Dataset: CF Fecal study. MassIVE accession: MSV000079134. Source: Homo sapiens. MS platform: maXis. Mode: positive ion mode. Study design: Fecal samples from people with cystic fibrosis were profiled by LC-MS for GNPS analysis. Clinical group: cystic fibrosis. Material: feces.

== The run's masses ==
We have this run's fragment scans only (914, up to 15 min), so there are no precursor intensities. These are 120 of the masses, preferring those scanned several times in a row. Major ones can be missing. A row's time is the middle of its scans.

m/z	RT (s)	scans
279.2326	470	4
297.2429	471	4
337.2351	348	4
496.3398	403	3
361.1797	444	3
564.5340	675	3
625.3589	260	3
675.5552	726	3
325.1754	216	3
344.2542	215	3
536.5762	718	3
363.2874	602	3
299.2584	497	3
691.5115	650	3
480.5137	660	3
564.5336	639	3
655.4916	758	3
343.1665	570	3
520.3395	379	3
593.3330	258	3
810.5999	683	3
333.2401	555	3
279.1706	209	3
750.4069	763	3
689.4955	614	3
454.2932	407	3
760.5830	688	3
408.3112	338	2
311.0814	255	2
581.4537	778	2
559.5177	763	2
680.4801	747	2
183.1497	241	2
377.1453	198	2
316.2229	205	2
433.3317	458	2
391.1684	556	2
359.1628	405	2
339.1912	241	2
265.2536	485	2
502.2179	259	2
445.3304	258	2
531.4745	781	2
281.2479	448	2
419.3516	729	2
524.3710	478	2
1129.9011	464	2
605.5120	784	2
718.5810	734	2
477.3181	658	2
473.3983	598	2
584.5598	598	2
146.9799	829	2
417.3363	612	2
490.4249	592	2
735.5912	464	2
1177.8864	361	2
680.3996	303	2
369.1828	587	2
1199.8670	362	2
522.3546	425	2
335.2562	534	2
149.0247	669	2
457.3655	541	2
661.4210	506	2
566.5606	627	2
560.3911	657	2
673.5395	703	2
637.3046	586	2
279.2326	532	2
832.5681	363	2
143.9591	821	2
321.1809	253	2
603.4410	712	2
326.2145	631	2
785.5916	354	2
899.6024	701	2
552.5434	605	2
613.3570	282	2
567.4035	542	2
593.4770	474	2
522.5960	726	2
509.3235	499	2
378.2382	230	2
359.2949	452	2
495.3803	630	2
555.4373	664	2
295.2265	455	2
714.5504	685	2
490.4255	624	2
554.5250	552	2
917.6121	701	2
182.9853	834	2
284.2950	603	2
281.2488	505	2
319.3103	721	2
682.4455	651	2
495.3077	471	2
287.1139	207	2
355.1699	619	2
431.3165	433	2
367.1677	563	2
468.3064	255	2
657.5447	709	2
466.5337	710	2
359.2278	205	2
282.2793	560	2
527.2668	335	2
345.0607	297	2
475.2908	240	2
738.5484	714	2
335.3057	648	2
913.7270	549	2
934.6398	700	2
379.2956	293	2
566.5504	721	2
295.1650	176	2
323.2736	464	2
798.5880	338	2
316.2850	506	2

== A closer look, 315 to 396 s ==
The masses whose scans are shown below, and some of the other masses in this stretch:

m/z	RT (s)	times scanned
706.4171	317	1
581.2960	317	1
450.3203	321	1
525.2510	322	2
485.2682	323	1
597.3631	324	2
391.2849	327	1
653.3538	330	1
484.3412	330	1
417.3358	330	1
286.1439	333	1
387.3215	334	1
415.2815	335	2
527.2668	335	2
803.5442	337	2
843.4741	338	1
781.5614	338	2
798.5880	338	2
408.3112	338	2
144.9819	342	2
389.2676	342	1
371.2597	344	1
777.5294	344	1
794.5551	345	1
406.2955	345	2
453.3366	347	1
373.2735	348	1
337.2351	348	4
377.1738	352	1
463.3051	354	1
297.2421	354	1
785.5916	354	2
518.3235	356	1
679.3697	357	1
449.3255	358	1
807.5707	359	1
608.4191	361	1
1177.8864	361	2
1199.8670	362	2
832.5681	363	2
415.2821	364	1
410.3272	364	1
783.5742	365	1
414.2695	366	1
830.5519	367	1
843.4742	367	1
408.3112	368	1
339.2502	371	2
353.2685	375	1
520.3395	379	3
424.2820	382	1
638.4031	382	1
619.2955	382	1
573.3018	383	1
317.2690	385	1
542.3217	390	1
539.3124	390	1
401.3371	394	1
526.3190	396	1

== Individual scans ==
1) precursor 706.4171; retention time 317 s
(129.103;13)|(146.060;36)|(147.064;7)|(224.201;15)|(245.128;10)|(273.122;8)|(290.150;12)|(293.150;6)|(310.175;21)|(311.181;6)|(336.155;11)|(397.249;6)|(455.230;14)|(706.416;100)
By mass alone: 129.103 C6H13N2O+.

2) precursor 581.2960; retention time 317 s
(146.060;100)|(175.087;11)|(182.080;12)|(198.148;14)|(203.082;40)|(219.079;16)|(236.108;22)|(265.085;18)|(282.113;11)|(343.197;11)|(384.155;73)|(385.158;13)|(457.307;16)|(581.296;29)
Tentative composition C31H41N4O7+. Confidence 0.74.
Peak formulas, by exact mass: 146.060: C9H8NO+; 175.087: C10H11N2O+; 182.080: C9H12NO3+; 198.148: C11H20NO2+; 203.082: C11H11N2O2+; 265.085: C17H13O3+; 282.113: C17H16NO3+; 343.197: C15H27N4O5+; 384.155: C20H22N3O5+ (loss of C11H19NO2); 581.296: precursor

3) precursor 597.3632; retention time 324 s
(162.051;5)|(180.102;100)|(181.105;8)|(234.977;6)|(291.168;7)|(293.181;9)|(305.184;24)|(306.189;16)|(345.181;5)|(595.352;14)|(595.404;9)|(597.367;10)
[M+H]+ of C33H48N4O6, probably Stercobilinogen, CCC1C(=O)NC(Cc2[nH]c(Cc3[nH]c(CC4NC(=O)C(C)C4CC)c(C)c3CCC(=O)O)c(CCC(=O)O)c2C)C1C. Confidence 0.70. Class: Tetrapyrroles and derivatives.
Possible structures for C33H48N4O6 [M+H]+ (probability): Stercobilinogen, CCC1C(=O)NC(Cc2[nH]c(Cc3[nH]c(CC4NC(=O)C(C)C4CC)c(C)c3CCC(=O)O)c(CCC(=O)O)c2C)C1C: 0.70; none of these: 0.30
Peak formulas, by exact mass: 162.051: C4H8N3O4+; 180.102: C10H14NO2+; 293.181: C11H25N4O5+; 345.181: C19H25N2O4+; 597.367: precursor

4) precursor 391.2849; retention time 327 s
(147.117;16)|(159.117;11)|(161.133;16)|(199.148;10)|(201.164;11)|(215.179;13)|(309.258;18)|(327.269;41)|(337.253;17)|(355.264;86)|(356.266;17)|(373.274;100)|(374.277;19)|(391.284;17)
Neutral formula C24H38O4 ([M+H]+); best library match 12-Ketolithocholic acid, SMILES CC(CCC(=O)O)C1CCC2C3CCC4CC(O)CCC4(C)C3CC(=O)C12C. (Lipids and lipid-like molecules > Steroids and steroid derivatives).
Peak formulas, by exact mass: 147.117: C11H15+; 159.117: C12H15+; 161.133: C12H17+; 199.148: C15H19+ (loss of C9H20O4); 201.164: C15H21+ (loss of C9H18O4); 215.179: C16H23+ (loss of C8H16O4); 309.258: C23H33+; 327.269: C23H35O+ (loss of CH2O2 + H2O); 337.253: C24H33O+ (loss of 3 H2O); 355.264: C24H35O2+ (loss of 2 H2O); 373.274: C24H37O3+ (loss of H2O); 391.284: precursor

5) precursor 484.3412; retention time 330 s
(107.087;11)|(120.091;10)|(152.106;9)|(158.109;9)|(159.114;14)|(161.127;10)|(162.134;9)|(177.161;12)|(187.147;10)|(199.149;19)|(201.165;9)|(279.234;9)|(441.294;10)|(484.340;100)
Tentative composition C30H46NO4+.

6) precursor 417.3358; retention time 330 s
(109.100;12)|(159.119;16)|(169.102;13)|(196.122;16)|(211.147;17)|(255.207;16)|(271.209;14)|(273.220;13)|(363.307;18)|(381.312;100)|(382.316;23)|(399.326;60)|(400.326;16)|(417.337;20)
Composition C27H45O3+; not identified further.

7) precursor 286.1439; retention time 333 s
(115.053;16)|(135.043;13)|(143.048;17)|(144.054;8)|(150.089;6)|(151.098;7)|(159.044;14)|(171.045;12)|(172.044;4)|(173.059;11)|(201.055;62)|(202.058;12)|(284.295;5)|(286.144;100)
[M+H]+ of C17H19NO3: Piperine, O=C(C=CC=Cc1ccc2c(c1)OCO2)N1CCCCC1. Confidence 0.92. Class: Benzodioxoles.
Possible structures for C17H19NO3 [M+H]+ (probability): Piperine, O=C(C=CC=Cc1ccc2c(c1)OCO2)N1CCCCC1: 0.92; none of these: 0.08
Peak formulas, by exact mass: 115.053: C9H7+ (loss of C8H13NO3); 135.043: C8H7O2+ (loss of C9H13NO); 151.098: C9H13NO+•; 159.044: C10H7O2+ (loss of C7H13NO); 171.045: C11H7O2+ (loss of C6H13NO); 173.059: C11H9O2+ (piece *C=CC=Cc1ccc2c(c1)OCO2); 201.055: C12H9O3+ (piece *C(=O)C=CC=Cc1ccc2c(c1)OCO2); 286.144: precursor

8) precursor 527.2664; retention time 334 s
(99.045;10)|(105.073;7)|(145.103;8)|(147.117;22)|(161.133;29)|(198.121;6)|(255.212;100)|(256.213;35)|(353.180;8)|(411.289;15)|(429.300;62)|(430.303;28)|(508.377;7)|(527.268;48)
By mass alone: 161.133 C12H17+, 147.117 C11H15+, 99.045 C5H7O2+.

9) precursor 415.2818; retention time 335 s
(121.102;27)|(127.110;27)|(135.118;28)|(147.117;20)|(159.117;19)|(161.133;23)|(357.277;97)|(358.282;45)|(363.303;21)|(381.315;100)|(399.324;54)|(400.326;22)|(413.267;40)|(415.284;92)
Tentative composition C24H40NaO4+. A better scan would help confirm this.

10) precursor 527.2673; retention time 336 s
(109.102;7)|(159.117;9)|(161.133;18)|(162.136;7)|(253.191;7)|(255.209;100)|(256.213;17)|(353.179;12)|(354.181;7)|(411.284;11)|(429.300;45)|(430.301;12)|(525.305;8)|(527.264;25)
Tentative composition C27H43O8S+. Confidence 0.56.
Peak formulas, by exact mass: 159.117: C12H15+; 255.209: C19H27+; 353.179: C19H29O4S+ (loss of C8H14O4); 429.300: C27H41O4+ (loss of H2O4S); 527.264: precursor

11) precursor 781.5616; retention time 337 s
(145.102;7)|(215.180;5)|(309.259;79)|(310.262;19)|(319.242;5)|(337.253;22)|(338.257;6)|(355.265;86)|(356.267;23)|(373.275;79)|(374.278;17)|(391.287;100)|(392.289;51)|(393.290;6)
Composition C48H77O8+; not identified further. Confidence 1.00. Class: Steroids and steroid derivatives.
Peak formulas, by exact mass: 145.102: C11H13+; 215.180: C16H23+; 309.259: C23H33+; 319.242: C24H31+; 337.253: C24H33O+; 355.265: C24H35O2+; 373.275: C24H37O3+

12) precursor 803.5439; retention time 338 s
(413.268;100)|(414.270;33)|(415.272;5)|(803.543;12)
Composition C48H76NaO8+; not identified further. Confidence 1.00. Class: Steroids and steroid derivatives.

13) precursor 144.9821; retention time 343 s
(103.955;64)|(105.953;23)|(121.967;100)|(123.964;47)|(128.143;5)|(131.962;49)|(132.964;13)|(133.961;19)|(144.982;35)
Reads as inorganic or metal-containing ion. Confidence 0.80.

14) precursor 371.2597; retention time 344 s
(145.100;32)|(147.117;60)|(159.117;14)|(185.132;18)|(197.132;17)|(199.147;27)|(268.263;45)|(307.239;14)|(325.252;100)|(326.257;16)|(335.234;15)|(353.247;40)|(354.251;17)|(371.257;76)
Composition C24H35O3+; not identified further. Confidence 1.00. Class: Steroids and steroid derivatives. Possibly formed in the source.
Peak formulas, by exact mass: 145.100: C11H13+; 147.117: C11H15+; 159.117: C12H15+; 185.132: C14H17+ (loss of C10H18O3); 197.132: C15H17+ (loss of C9H18O3); 325.252: C23H33O+ (loss of CH2O2); 353.247: C24H33O2+ (loss of H2O); 371.257: precursor

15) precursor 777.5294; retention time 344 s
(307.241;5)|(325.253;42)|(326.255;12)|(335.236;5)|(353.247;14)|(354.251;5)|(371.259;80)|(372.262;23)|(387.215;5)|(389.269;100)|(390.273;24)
Composition C48H73O8+; not identified further. Confidence 1.00. Class: Steroids and steroid derivatives.
Peak formulas, by exact mass: 307.241: C23H31+; 325.253: C23H33O+; 335.236: C24H31O+; 353.247: C24H33O2+; 371.259: C24H35O3+; 387.215: C23H31O5+; 389.269: C24H37O4+

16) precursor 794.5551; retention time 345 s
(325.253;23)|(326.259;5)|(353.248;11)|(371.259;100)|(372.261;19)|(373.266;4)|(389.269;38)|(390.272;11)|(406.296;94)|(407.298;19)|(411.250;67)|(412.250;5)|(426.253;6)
Ion C48H76NO8+, likely [2M+NH4]+ of C24H36O4; structure open. Confidence 0.89. Class: Steroids and steroid derivatives. This ion alone may not settle the call.
Peak formulas, by exact mass: 325.253: C23H33O+; 353.248: C24H33O2+; 371.259: C24H35O3+; 389.269: C24H37O4+; 406.296: C24H40NO4+; 412.250: C25H34NO4+

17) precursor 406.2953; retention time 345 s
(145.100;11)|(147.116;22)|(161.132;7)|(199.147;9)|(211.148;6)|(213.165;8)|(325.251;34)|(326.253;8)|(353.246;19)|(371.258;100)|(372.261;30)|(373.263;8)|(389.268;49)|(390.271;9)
Comes out with scan 16, and the two masses fit one molecule, C24H36O4, as [2M+NH4]+ there and [M+NH4]+ here. That would make the ion C24H40NO4+.
Peak formulas, by exact mass: 145.100: C11H13+; 147.116: C11H15+; 161.132: C12H17+; 199.147: C15H19+; 211.148: C16H19+; 213.165: C16H21+ (loss of C8H19NO4); 325.251: C23H33O+; 353.246: C24H33O2+ (loss of 2 H2O + NH3); 371.258: C24H35O3+ (loss of H2O + NH3); 389.268: C24H37O4+ (loss of NH3)

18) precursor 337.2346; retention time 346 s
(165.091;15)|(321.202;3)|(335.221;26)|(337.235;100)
Ion C18H34NaO4+, likely [M+Na]+ of C18H34O4; structure open.

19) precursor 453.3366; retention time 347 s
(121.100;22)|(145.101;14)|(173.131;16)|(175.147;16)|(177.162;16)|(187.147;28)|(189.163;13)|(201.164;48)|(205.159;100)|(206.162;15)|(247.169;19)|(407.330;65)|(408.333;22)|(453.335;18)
Composition C30H45O3+; not identified further. Confidence 1.00. Class: Prenol lipids.
Peak formulas, by exact mass: 121.100: C9H13+; 145.101: C11H13+; 175.147: C13H19+; 189.163: C14H21+; 201.164: C15H21+; 205.159: C14H21O+; 247.169: C16H23O2+; 407.330: C29H43O+ (loss of CH2O2); 453.335: precursor

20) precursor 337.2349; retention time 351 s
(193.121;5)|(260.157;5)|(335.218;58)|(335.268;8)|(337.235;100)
Tentative composition C18H34NaO4+.

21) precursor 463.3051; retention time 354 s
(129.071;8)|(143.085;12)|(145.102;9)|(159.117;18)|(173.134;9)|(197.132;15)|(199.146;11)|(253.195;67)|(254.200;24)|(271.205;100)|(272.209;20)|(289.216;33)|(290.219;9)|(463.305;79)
Ion C27H43O6+, likely [M+H]+ of C27H42O6; structure open. Confidence 0.91.
Peak formulas, by exact mass: 143.085: C11H11+; 159.117: C12H15+; 197.132: C15H17+; 253.195: C19H25+; 271.205: C19H27O+ (loss of C8H16O5); 289.216: C19H29O2+ (loss of C8H14O4); 463.305: precursor

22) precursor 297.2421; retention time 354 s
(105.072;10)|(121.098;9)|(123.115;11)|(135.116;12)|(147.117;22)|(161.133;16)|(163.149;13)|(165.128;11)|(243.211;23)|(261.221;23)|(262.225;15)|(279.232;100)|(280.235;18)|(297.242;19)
Ion C18H33O3+, likely [M+H]+ of C18H32O3; structure open. Confidence 0.90.
Peak formulas, by exact mass: 147.117: C11H15+; 161.133: C12H17+; 165.128: C11H17O+ (loss of C7H16O2); 243.211: C18H27+ (loss of 3 H2O); 261.221: C18H29O+ (loss of 2 H2O); 279.232: C18H31O2+ (loss of H2O); 297.242: precursor

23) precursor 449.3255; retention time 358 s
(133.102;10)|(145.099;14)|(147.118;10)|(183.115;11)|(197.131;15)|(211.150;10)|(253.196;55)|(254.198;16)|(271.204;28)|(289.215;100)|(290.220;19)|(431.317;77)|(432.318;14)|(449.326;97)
By mass alone: 147.118 C11H15+.

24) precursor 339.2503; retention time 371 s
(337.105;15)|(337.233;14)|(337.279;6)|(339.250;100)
Composition C18H36NaO4+; not identified further. This ion alone may not settle the call.

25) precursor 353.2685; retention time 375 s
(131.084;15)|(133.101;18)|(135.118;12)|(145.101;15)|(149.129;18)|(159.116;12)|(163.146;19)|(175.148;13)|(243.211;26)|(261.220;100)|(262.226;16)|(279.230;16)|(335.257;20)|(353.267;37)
Losses from the precursor: H2O to 335.257. By mass alone: 149.129 C6H17N2O2+, 145.101 C11H13+, 133.101 C10H13+.

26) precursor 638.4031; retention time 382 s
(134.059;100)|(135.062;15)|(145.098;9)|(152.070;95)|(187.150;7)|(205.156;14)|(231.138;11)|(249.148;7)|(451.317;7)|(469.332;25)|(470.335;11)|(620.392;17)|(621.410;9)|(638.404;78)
[M+H]+ of C38H55NO7; a weak lead is CNc1ccccc1C(=O)OC1CC2(C)C(O)CC3(C)C(C(=O)CC4C5(C)CCC(O)C(C)(CO)C5CCC43C)C2CC1(C)C=O or something close to it. Confidence 0.52. Class: Prenol lipids.
Possible structures for C38H55NO7 [M+H]+ (probability): CNc1ccccc1C(=O)OC1CC2(C)C(O)CC3(C)C(C(=O)CC4C5(C)CCC(O)C(C)(CO)C5CCC43C)C2CC1(C)C=O: 0.25; CNc1ccccc1C(=O)OC1CC2(C)C(O)CC3(C)C4(C)CCC5C(C)(CO)C(O)CCC5(C)C4CC4OC43C2CC1(C)C=O: 0.18; none of these: 0.57
Peak formulas, by exact mass: 134.059: C8H8NO+; 152.070: C8H10NO2+; 231.138: C15H19O2+; 249.148: C15H21O3+; 469.332: C30H45O4+ (loss of C8H11NO3); 620.392: C38H54NO6+ (loss of H2O); 638.404: precursor

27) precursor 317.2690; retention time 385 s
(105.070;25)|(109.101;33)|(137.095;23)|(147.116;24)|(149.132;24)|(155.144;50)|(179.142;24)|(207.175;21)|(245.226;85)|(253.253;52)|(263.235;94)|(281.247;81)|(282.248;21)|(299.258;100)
[M+H]+ of C18H36O4; a weak lead is 9,10-Dihydroxystearic acid, CCCCCCCCC(O)C(O)CCCCCCCC(=O)O or something close to it. Confidence 0.57.
Possible structures for C18H36O4 [M+H]+ (probability): 9,10-Dihydroxystearic acid, CCCCCCCCC(O)C(O)CCCCCCCC(=O)O: 0.44; 9,18-dihydroxyoctadecanoic acid, O=C(O)CCCCCCCC(O)CCCCCCCCCO: 0.07; 8,11-dihydroxyoctadecanoic acid, CCCCCCCC(O)CCC(O)CCCCCCC(=O)O: 0.03; none of these: 0.46
Peak formulas, by exact mass: 105.070: C8H9+; 109.101: C8H13+; 137.095: C9H13O+; 147.116: C11H15+; 149.132: C11H17+; 155.144: C10H19O+ (loss of C8H18O3); 245.226: C18H29+; 253.253: C17H33O+ (loss of CH2O2 + H2O); 263.235: C18H31O+ (loss of 3 H2O); 281.247: C18H33O2+ (loss of 2 H2O); 299.258: C18H35O3+ (loss of H2O)

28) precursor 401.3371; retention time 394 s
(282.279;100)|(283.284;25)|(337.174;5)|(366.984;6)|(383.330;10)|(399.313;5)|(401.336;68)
Ranked ion formulas (unconfirmed): C22H45N2O4+, score 0.53. If right, neutral C22H44N2O4, [M+H]+.

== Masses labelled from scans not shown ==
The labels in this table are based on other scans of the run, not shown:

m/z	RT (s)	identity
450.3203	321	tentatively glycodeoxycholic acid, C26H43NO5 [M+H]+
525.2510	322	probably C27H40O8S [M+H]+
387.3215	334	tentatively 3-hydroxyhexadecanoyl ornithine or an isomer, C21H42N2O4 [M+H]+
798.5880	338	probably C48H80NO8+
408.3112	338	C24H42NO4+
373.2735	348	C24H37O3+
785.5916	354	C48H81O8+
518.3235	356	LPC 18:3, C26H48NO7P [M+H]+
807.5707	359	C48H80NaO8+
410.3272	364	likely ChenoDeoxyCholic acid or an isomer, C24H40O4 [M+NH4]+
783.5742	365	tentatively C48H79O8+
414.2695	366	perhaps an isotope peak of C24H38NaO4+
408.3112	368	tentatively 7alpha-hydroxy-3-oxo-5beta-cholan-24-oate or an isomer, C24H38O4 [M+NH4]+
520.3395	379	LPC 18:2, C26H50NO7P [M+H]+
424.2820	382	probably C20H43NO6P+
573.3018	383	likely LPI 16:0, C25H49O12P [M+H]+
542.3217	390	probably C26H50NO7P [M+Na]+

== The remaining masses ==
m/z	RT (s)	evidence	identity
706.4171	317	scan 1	no label
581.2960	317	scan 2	tentatively C31H41N4O7+
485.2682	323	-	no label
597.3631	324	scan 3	likely Stercobilinogen, C33H48N4O6 [M+H]+
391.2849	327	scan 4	putatively 12-Ketolithocholic acid, C24H38O4 [M+H]+
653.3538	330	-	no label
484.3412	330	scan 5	tentatively C30H46NO4+
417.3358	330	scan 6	probably C27H45O3+
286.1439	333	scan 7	Piperine, C17H19NO3 [M+H]+
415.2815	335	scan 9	tentatively C24H40NaO4+
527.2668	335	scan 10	tentatively C27H43O8S+
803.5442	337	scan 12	C48H76NaO8+
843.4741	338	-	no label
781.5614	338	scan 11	C48H77O8+
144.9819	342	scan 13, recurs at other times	probably an inorganic or metal-containing ion (perhaps background, or a peak's tail)
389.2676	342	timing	probably [M+H]+ of the molecule that gives 794.5551 (C24H36O4)
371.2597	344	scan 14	C24H35O3+
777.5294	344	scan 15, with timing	probably [2M+H]+ of the molecule that gives 794.5551 (C24H36O4)
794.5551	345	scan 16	probably C24H36O4 [2M+NH4]+
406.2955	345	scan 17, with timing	probably [M+NH4]+ of the molecule that gives 794.5551 (C24H36O4)
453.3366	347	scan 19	C30H45O3+
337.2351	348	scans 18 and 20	probably C18H34O4 [M+Na]+
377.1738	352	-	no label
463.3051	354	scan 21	probably C27H42O6 [M+H]+
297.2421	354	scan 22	probably C18H32O3 [M+H]+
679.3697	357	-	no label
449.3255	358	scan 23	no label
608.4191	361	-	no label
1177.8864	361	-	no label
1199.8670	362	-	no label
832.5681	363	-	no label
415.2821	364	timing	probably [M+Na]+ of the molecule that gives 410.3272 (likely ChenoDeoxyCholic acid or an isomer)
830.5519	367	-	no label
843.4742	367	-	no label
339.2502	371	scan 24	probably C18H36NaO4+
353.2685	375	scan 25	no label
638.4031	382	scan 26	tentatively CNc1ccccc1C(=O)OC1CC2(C)C(O)CC3(C)C(C(=O)CC4C5(C)CCC(O)C(C)(CO)C5CCC43C)C2CC1(C)C=O or an isomer, C38H55NO7 [M+H]+
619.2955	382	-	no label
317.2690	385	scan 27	tentatively 9,10-Dihydroxystearic acid or an isomer, C18H36O4 [M+H]+
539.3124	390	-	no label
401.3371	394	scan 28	no label
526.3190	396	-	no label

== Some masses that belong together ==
- At 345 s, 4 masses probably come from one molecule, C24H36O4: 794.5551 [2M+NH4]+, 389.2676 [M+H]+, 406.2955 [M+NH4]+ and 777.5294 [2M+H]+.
- At 364 s, 2 masses probably come from one molecule, likely ChenoDeoxyCholic acid or an isomer (C24H40O4): 410.3272 [M+NH4]+ and 415.2821 [M+Na]+.